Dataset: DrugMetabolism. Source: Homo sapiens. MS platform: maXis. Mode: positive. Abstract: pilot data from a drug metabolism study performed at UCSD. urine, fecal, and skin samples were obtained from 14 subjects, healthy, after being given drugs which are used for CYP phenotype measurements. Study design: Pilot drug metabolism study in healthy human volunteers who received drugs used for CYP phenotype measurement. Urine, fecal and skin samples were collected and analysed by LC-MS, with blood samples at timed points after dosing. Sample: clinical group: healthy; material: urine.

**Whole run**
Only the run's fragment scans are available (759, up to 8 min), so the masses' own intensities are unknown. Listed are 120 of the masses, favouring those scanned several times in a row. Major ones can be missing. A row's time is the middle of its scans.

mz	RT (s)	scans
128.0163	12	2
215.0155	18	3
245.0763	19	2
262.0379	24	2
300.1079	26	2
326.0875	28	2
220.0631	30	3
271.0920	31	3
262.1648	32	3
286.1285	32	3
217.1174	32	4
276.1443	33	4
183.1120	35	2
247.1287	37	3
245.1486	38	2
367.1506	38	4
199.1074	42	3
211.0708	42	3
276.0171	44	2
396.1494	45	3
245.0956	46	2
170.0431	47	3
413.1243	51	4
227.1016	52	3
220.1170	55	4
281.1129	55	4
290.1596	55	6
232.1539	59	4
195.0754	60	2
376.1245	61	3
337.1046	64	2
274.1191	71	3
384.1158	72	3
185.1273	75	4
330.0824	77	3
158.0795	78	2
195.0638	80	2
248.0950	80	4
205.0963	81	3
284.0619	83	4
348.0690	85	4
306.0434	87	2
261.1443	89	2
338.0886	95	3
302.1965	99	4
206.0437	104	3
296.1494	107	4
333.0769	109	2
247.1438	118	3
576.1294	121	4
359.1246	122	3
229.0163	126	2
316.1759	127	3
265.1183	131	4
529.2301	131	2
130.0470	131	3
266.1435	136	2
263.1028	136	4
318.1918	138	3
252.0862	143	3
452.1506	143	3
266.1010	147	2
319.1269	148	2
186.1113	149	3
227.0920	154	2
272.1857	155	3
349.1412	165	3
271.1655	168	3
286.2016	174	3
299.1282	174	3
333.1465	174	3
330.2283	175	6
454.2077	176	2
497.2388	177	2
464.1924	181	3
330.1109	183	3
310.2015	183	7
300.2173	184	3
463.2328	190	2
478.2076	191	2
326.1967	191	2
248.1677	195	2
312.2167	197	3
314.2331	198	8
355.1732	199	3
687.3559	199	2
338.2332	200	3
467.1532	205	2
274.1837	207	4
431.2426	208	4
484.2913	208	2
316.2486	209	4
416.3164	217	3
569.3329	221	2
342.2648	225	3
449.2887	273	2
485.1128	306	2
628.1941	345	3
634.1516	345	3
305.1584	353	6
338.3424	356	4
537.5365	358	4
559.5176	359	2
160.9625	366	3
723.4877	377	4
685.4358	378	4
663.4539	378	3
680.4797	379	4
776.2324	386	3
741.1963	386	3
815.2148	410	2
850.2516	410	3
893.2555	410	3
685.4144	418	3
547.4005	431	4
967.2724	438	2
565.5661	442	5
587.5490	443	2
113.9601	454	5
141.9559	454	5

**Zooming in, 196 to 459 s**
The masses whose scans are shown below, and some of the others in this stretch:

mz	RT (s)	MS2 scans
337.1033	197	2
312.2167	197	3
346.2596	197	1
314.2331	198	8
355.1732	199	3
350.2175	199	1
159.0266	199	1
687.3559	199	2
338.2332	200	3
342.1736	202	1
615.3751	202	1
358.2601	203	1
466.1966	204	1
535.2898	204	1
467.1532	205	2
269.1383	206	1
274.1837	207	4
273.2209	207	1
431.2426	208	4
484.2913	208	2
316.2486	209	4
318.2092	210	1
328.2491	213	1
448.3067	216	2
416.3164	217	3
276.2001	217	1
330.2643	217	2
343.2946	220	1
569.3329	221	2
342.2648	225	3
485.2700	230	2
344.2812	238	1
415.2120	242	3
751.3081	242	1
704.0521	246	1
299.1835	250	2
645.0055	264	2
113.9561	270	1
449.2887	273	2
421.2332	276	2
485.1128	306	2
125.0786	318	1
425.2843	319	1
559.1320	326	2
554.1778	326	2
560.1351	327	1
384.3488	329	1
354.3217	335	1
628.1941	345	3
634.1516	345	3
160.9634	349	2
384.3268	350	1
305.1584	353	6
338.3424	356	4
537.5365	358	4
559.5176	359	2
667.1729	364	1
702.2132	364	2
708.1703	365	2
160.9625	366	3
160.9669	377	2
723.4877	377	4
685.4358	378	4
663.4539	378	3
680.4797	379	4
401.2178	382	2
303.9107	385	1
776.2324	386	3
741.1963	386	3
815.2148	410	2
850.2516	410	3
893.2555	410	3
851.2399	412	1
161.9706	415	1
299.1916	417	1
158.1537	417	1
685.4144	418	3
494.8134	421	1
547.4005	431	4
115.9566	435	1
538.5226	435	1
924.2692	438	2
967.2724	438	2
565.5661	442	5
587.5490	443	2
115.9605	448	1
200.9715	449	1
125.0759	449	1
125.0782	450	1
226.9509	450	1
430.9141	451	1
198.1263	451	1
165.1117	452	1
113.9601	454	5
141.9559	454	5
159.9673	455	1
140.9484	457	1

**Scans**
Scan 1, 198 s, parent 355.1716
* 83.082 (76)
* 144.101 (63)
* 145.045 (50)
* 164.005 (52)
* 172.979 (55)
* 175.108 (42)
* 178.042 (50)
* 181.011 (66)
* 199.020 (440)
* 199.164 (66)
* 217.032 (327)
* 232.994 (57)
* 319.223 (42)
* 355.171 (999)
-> Likely formula C16H28O7 ([M+Na]+, ion C16H28NaO7+). Estimated probability 0.93. Class: Organooxygen compounds. A better scan would help confirm this.
Structure candidates for C16H28O7 [M+Na]+, most likely first: CC1CCC(C(C)C)C(OC2OC(C(=O)O)C(O)C(O)C2O)C1 0.37 | other 0.63

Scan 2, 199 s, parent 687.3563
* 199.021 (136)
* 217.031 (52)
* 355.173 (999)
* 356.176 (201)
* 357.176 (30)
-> Elutes with scan 1, and together they fit one molecule, C16H28O7, as [M+Na]+ there and [2M+Na]+ here. That would make the ion C32H56NaO14+.

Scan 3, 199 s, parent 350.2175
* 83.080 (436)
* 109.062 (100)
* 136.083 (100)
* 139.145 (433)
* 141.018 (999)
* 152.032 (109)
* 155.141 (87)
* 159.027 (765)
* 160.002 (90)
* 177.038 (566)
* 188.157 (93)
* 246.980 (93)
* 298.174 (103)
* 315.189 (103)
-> Appears at about the same time as scan 1, and the two masses fit one molecule, C16H28O7, as [M+Na]+ there and [M+NH4]+ here. The ion is then C16H32NO7+.

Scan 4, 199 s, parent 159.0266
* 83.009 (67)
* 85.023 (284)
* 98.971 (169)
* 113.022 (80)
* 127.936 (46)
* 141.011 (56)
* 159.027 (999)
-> Likely formula C4H8O5 ([M+Na]+, ion C4H8NaO5+).

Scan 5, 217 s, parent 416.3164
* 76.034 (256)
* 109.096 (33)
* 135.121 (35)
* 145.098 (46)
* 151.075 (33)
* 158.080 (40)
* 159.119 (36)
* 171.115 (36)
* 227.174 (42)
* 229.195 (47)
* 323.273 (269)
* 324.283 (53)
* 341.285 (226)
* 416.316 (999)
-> The ion is C26H42NO3+. Estimated probability 1.00.

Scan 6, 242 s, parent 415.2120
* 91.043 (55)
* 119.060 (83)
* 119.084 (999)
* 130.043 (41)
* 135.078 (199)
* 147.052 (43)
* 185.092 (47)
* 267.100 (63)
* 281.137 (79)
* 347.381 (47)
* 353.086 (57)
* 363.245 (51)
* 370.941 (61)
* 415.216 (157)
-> Likely formula C24H30O6 ([M+H]+, ion C24H31O6+). A better scan would help confirm this. Estimated probability 0.78.

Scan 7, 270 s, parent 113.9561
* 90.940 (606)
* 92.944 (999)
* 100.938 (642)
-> Likely inorganic or metal-containing ion. Estimated probability 0.80.

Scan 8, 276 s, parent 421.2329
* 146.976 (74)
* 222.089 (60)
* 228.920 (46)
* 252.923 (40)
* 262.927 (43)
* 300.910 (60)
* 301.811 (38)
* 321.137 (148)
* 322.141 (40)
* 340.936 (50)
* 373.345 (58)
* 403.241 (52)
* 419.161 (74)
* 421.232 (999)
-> The ion is C18H39NaO7P+. A better scan would help confirm this.

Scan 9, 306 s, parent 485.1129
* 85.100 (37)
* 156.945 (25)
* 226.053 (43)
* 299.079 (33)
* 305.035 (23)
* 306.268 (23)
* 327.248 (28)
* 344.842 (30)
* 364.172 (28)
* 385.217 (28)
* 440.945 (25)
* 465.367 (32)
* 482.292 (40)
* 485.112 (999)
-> Tentative composition C23H21F3N2NaO3S+. Another ion of the same compound would help confirm this.

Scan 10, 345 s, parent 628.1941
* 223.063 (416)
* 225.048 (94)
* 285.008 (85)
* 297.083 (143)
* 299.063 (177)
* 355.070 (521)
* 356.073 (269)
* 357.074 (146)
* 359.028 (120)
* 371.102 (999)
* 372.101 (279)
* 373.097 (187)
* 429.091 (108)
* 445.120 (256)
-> Likely siloxane background ion. Estimated probability 0.95.

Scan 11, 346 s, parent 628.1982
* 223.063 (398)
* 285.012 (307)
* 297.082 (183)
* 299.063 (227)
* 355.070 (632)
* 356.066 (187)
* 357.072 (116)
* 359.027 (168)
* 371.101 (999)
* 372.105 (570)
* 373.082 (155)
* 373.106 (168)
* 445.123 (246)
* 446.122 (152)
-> Likely siloxane background ion. Estimated probability 0.95.

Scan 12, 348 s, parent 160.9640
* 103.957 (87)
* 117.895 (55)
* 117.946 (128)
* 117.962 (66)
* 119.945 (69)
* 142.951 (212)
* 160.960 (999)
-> Likely inorganic or metal-containing ion. A better scan would help confirm this. Estimated probability 0.55.

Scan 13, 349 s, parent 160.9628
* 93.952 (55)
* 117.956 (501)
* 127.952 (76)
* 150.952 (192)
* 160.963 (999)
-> Likely inorganic or metal-containing ion. Estimated probability 0.80.

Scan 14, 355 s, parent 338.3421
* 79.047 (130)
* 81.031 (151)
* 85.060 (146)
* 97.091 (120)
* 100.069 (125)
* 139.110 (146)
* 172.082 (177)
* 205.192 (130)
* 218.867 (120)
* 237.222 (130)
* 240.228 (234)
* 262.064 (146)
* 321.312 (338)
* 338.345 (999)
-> Tentative composition C22H44NO+.

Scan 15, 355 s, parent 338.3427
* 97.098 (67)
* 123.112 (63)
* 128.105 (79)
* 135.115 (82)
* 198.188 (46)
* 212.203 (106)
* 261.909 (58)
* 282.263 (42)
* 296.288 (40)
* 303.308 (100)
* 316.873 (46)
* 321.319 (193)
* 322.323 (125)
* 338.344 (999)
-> Tentative composition C22H44NO+.

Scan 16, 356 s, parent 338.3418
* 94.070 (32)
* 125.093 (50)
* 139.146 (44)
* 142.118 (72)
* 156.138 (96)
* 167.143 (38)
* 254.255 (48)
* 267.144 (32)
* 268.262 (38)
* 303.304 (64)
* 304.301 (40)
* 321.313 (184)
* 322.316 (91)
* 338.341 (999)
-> Tentative composition C22H44NO+.

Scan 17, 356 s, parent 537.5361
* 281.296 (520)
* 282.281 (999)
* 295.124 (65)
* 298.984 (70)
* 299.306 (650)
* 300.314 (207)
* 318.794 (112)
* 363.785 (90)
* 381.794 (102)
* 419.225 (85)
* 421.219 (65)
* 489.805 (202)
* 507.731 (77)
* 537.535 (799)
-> Tentative composition C34H69N2O2+. Estimated probability 0.58.
Structure candidates for C34H68N2O2 [M+H]+, most likely first: N-[2-(hexadecanoylamino)ethyl]hexadecanamide, CCCCCCCCCCCCCCCC(=O)NCCNC(=O)CCCCCCCCCCCCCCC 0.39 | other 0.61

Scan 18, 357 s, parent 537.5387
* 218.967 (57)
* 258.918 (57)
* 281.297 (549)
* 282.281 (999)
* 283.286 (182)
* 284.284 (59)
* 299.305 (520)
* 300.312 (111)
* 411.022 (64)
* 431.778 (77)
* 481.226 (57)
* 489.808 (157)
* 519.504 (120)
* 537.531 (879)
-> [M+H]+ of C34H68N2O2; a weak lead is N-[2-(hexadecanoylamino)ethyl]hexadecanamide, CCCCCCCCCCCCCCCC(=O)NCCNC(=O)CCCCCCCCCCCCCCC or something close to it. Estimated probability 0.62. Class: Fatty Acyls. A better scan would help confirm this.

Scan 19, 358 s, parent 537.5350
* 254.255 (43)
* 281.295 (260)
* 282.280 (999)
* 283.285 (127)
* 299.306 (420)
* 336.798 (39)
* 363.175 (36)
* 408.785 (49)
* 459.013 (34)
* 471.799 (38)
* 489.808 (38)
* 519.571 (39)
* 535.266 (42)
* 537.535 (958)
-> [M+H]+ of C34H68N2O2; a weak lead is N-[2-(hexadecanoylamino)ethyl]hexadecanamide, CCCCCCCCCCCCCCCC(=O)NCCNC(=O)CCCCCCCCCCCCCCC or something close to it. Estimated probability 0.68.

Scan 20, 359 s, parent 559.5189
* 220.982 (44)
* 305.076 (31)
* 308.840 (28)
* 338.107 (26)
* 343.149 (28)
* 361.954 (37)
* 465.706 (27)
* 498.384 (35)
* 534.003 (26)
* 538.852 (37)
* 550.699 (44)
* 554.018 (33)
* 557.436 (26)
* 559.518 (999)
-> Elutes with scan 18, and together they fit one molecule, C34H68N2O2, as [M+H]+ there and [M+Na]+ here. The ion is then C34H68N2NaO2+.

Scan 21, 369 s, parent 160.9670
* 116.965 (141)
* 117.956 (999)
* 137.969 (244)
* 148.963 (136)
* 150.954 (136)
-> Likely inorganic or metal-containing ion. A better scan would help confirm this. Estimated probability 0.76.

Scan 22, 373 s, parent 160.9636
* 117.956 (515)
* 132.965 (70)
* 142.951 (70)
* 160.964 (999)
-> Tentative composition CH2N2NaO4S+. Estimated probability 0.67.

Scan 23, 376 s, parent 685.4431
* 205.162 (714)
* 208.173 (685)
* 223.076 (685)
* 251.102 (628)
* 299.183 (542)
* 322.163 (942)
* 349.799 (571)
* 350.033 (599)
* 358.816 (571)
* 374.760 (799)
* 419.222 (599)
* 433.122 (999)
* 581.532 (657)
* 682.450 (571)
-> Tentative composition C42H63NaO4P+. Another ion of the same compound would help confirm this.

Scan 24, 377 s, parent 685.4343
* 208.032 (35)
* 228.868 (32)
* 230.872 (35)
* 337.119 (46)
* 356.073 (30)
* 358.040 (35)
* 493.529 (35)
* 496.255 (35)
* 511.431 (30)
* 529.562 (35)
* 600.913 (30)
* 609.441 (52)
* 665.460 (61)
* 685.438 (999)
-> Tentative composition C42H63NaO4P+. Another ion of the same compound would help confirm this.

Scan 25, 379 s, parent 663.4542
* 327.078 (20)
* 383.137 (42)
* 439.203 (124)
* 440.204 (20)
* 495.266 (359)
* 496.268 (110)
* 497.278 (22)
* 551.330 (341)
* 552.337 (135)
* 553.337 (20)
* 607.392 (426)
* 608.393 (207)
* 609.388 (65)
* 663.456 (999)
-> [M+H]+ of Tris(2,4-di-tert-butylphenyl)phosphate (C42H63O4P); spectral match. CC(C)(C)c1ccc(OP(=O)(Oc2ccc(C(C)(C)C)cc2C(C)(C)C)Oc2ccc(C(C)(C)C)cc2C(C)(C)C)c(C(C)(C)C)c1 No standard was run, so an isomer is possible.

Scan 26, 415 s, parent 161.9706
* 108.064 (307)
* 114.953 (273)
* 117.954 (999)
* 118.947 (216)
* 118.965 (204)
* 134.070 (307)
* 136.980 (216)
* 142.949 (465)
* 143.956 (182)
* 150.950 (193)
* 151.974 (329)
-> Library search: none. Formula: undetermined. Losses from the precursor: HNCO to 118.965.

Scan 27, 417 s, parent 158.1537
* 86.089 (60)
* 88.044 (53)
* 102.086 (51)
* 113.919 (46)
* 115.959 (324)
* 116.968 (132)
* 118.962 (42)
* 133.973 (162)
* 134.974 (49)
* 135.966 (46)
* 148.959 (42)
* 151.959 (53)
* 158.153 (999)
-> Likely inorganic or metal-containing ion. A better scan would help confirm this. Estimated probability 0.67.

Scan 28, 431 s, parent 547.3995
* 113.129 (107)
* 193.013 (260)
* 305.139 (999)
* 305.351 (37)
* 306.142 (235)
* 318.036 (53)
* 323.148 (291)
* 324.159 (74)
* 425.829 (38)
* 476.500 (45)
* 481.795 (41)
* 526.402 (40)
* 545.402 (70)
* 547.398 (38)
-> Likely formula C33H54O6 ([M+H]+, ion C33H55O6+). Estimated probability 0.93.

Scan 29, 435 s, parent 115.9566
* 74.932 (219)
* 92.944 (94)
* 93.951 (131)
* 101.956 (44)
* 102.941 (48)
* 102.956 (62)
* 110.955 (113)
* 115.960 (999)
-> Likely inorganic or metal-containing ion. Estimated probability 0.80.

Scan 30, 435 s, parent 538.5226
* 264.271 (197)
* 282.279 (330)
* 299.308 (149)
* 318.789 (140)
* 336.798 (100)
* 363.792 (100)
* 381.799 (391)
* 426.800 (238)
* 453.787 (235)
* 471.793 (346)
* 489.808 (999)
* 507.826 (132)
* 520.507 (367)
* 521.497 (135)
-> The ion is C34H68NO3+. A better scan would help confirm this. Much of the strong signal is not assigned to this ion.

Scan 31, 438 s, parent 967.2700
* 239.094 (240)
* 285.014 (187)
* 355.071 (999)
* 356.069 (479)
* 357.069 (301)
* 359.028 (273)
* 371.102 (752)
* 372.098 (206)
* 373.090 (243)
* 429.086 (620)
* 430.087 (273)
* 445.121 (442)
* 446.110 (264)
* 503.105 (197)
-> Likely siloxane background ion. Estimated probability 0.95.

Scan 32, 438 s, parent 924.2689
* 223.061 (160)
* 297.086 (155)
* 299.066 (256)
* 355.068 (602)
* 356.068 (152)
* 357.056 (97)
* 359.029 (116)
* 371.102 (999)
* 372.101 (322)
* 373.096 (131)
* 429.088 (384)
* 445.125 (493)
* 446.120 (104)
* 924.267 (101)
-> Likely siloxane background ion. A better scan would help confirm this. Estimated probability 0.93.

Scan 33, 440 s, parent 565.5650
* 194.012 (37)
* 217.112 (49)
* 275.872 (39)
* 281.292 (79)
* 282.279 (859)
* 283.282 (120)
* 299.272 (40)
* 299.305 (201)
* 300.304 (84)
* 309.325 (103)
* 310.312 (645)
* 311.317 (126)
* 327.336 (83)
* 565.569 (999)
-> [M+H]+ of C36H72N2O2; probably N-[2-(hexadecanoylamino)ethyl]octadecanamide, CCCCCCCCCCCCCCCCCC(=O)NCCNC(=O)CCCCCCCCCCCCCCC or a near isomer. Estimated probability 0.71.

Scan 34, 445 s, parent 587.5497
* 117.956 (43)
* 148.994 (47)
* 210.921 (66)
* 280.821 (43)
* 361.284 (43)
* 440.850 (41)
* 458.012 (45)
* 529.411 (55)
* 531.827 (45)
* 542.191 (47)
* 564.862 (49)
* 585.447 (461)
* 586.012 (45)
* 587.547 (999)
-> Appears at about the same time as scan 33, and together they fit one molecule, C36H72N2O2, as [M+H]+ there and [M+Na]+ here. The ion is then C36H72N2NaO2+.

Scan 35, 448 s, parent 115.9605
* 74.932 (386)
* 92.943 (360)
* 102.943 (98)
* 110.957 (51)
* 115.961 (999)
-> Likely inorganic or metal-containing ion. Estimated probability 0.80.

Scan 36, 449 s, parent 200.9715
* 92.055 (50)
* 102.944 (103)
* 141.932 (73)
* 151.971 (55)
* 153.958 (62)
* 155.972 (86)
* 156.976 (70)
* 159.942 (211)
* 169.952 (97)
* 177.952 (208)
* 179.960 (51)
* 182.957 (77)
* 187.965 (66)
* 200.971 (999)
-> Likely inorganic or metal-containing ion. A better scan would help confirm this. Estimated probability 0.78.

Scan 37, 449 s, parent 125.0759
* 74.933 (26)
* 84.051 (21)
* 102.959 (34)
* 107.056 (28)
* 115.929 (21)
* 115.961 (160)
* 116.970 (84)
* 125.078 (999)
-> Likely inorganic or metal-containing ion. Estimated probability 0.80.

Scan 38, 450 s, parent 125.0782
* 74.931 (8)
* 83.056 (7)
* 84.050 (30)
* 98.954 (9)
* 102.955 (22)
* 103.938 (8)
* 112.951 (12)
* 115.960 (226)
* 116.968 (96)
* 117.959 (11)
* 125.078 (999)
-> Likely inorganic or metal-containing ion. Estimated probability 0.80.

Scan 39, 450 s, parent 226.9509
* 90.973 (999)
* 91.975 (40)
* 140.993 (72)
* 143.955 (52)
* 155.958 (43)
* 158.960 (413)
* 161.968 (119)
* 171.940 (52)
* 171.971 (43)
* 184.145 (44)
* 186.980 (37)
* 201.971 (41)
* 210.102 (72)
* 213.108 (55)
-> Likely salt cluster ion. Estimated probability 0.80.

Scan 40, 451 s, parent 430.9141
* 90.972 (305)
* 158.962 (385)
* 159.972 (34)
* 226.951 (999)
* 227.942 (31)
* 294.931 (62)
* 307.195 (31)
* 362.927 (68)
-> Likely salt cluster ion. Estimated probability 0.80.

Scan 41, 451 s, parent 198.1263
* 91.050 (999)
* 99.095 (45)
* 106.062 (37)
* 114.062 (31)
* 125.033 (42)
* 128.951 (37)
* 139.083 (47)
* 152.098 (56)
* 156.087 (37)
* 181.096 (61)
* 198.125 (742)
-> The ion is C14H16N+. Much of the strong signal is not assigned to this ion.

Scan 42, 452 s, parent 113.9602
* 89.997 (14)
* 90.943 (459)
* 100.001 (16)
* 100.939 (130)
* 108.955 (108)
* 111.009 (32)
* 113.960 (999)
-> Likely inorganic or metal-containing ion. Estimated probability 0.80.

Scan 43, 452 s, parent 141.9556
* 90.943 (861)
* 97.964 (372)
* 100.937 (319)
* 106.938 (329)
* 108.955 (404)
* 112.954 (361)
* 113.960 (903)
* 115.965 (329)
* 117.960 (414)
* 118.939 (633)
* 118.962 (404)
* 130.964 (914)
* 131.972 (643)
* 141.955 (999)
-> Likely inorganic or metal-containing ion. Estimated probability 0.80.

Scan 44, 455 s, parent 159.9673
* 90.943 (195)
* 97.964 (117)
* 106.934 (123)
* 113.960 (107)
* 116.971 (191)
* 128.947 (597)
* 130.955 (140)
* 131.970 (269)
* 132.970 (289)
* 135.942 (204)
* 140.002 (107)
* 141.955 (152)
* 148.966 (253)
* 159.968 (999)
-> Likely inorganic or metal-containing ion. A better scan would help confirm this. Estimated probability 0.70.

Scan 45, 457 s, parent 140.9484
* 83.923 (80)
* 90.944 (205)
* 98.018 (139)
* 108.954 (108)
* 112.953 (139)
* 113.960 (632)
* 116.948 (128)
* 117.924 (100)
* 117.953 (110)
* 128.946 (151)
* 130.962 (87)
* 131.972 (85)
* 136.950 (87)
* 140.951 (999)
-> Likely inorganic or metal-containing ion. A better scan would help confirm this. Estimated probability 0.78.

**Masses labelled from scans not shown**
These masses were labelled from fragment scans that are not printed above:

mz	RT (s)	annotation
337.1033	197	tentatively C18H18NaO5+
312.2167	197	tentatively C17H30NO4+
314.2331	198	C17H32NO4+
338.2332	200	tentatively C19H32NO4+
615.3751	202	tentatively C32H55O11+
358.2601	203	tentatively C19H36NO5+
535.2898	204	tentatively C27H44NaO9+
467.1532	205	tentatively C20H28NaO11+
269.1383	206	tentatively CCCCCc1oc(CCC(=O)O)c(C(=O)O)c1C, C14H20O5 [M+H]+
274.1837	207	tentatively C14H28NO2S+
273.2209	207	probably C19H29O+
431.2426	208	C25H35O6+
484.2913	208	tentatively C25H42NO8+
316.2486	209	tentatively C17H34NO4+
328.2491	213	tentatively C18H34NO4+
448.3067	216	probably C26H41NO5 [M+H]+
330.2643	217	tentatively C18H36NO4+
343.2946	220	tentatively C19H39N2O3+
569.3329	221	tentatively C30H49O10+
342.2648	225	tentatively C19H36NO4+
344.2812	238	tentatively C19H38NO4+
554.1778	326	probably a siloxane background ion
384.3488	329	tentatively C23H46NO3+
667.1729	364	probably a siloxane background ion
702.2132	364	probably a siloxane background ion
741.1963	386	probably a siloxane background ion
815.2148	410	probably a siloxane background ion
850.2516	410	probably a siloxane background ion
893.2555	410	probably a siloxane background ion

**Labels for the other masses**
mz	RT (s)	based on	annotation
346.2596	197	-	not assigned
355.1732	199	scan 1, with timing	probably [M+Na]+ of the molecule that gives 350.2175 (C16H28O7)
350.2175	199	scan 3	probably C16H28O7 [M+NH4]+
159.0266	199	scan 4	probably C4H8O5 [M+Na]+
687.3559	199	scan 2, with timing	probably [2M+Na]+ of the molecule that gives 350.2175 (C16H28O7)
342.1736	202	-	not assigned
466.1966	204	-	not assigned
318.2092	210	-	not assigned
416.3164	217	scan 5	C26H42NO3+
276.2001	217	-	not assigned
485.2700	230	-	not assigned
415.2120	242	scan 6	probably C24H30O6 [M+H]+
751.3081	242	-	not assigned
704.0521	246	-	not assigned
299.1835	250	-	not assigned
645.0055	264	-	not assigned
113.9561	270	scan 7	probably an inorganic or metal-containing ion
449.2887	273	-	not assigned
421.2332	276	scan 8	probably C18H39NaO7P+
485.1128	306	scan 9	tentatively C23H21F3N2NaO3S+
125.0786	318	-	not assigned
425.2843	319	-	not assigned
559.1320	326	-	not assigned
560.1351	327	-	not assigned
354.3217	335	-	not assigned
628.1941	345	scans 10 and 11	probably a siloxane background ion
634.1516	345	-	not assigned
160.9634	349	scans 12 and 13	probably an inorganic or metal-containing ion
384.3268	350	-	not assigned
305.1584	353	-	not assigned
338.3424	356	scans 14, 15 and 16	tentatively C22H44NO+
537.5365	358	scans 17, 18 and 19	tentatively N-[2-(hexadecanoylamino)ethyl]hexadecanamide or an isomer, C34H68N2O2 [M+H]+, usually a lab contaminant
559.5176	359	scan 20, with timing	probably [M+Na]+ of the molecule that gives 537.5365 (tentatively N-[2-(hexadecanoylamino)ethyl]hexadecanamide or an isomer), usually a lab contaminant
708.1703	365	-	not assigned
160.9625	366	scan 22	tentatively CH2N2NaO4S+
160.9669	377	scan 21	probably an inorganic or metal-containing ion
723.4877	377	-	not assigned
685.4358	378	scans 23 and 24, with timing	probably [M+Na]+ of the molecule that gives 663.4539 (putatively Tris(2,4-di-tert-butylphenyl)phosphate), usually a lab contaminant
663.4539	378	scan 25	putatively Tris(2,4-di-tert-butylphenyl)phosphate, C42H63O4P [M+H]+, usually a lab contaminant
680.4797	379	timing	probably [M+NH4]+ of the molecule that gives 663.4539 (putatively Tris(2,4-di-tert-butylphenyl)phosphate), usually a lab contaminant
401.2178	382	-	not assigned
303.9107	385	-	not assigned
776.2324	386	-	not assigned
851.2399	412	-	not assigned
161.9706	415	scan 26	not assigned
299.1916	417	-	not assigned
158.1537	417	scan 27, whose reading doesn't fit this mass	not assigned
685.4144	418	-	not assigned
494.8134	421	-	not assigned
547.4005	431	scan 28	probably C33H54O6 [M+H]+
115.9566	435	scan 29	probably an inorganic or metal-containing ion
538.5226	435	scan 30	probably C34H68NO3+ (the spectrum may be mixed)
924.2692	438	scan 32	probably a siloxane background ion
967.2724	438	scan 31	probably a siloxane background ion
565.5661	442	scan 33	likely N-[2-(hexadecanoylamino)ethyl]octadecanamide or an isomer, C36H72N2O2 [M+H]+, usually a lab contaminant
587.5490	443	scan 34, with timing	probably [M+Na]+ of the molecule that gives 565.5661 (likely N-[2-(hexadecanoylamino)ethyl]octadecanamide or an isomer), usually a lab contaminant
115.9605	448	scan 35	probably an inorganic or metal-containing ion
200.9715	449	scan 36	probably an inorganic or metal-containing ion
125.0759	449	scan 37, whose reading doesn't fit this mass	not assigned
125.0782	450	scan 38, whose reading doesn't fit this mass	not assigned
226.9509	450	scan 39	probably a salt cluster ion
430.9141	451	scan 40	probably a salt cluster ion
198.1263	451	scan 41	probably C14H16N+ (the spectrum may be mixed)
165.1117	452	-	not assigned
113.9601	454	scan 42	probably an inorganic or metal-containing ion
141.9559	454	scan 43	probably an inorganic or metal-containing ion
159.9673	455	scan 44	probably an inorganic or metal-containing ion
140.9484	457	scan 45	probably an inorganic or metal-containing ion

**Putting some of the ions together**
- At 199 s, 3 masses probably come from one molecule, C16H28O7: 350.2175 [M+NH4]+, 355.1732 [M+Na]+ and 687.3559 [2M+Na]+.
- At 358 s, 2 masses probably come from one molecule, tentatively N-[2-(hexadecanoylamino)ethyl]hexadecanamide or an isomer (C34H68N2O2), usually a lab contaminant: 537.5365 [M+H]+ and 559.5176 [M+Na]+.
- At 378 s, 3 masses probably come from one molecule, putatively Tris(2,4-di-tert-butylphenyl)phosphate (C42H63O4P), usually a lab contaminant: 663.4539 [M+H]+, 685.4358 [M+Na]+ and 680.4797 [M+NH4]+.
- At 442 s, 2 masses probably come from one molecule, likely N-[2-(hexadecanoylamino)ethyl]octadecanamide or an isomer (C36H72N2O2), usually a lab contaminant: 565.5661 [M+H]+ and 587.5490 [M+Na]+.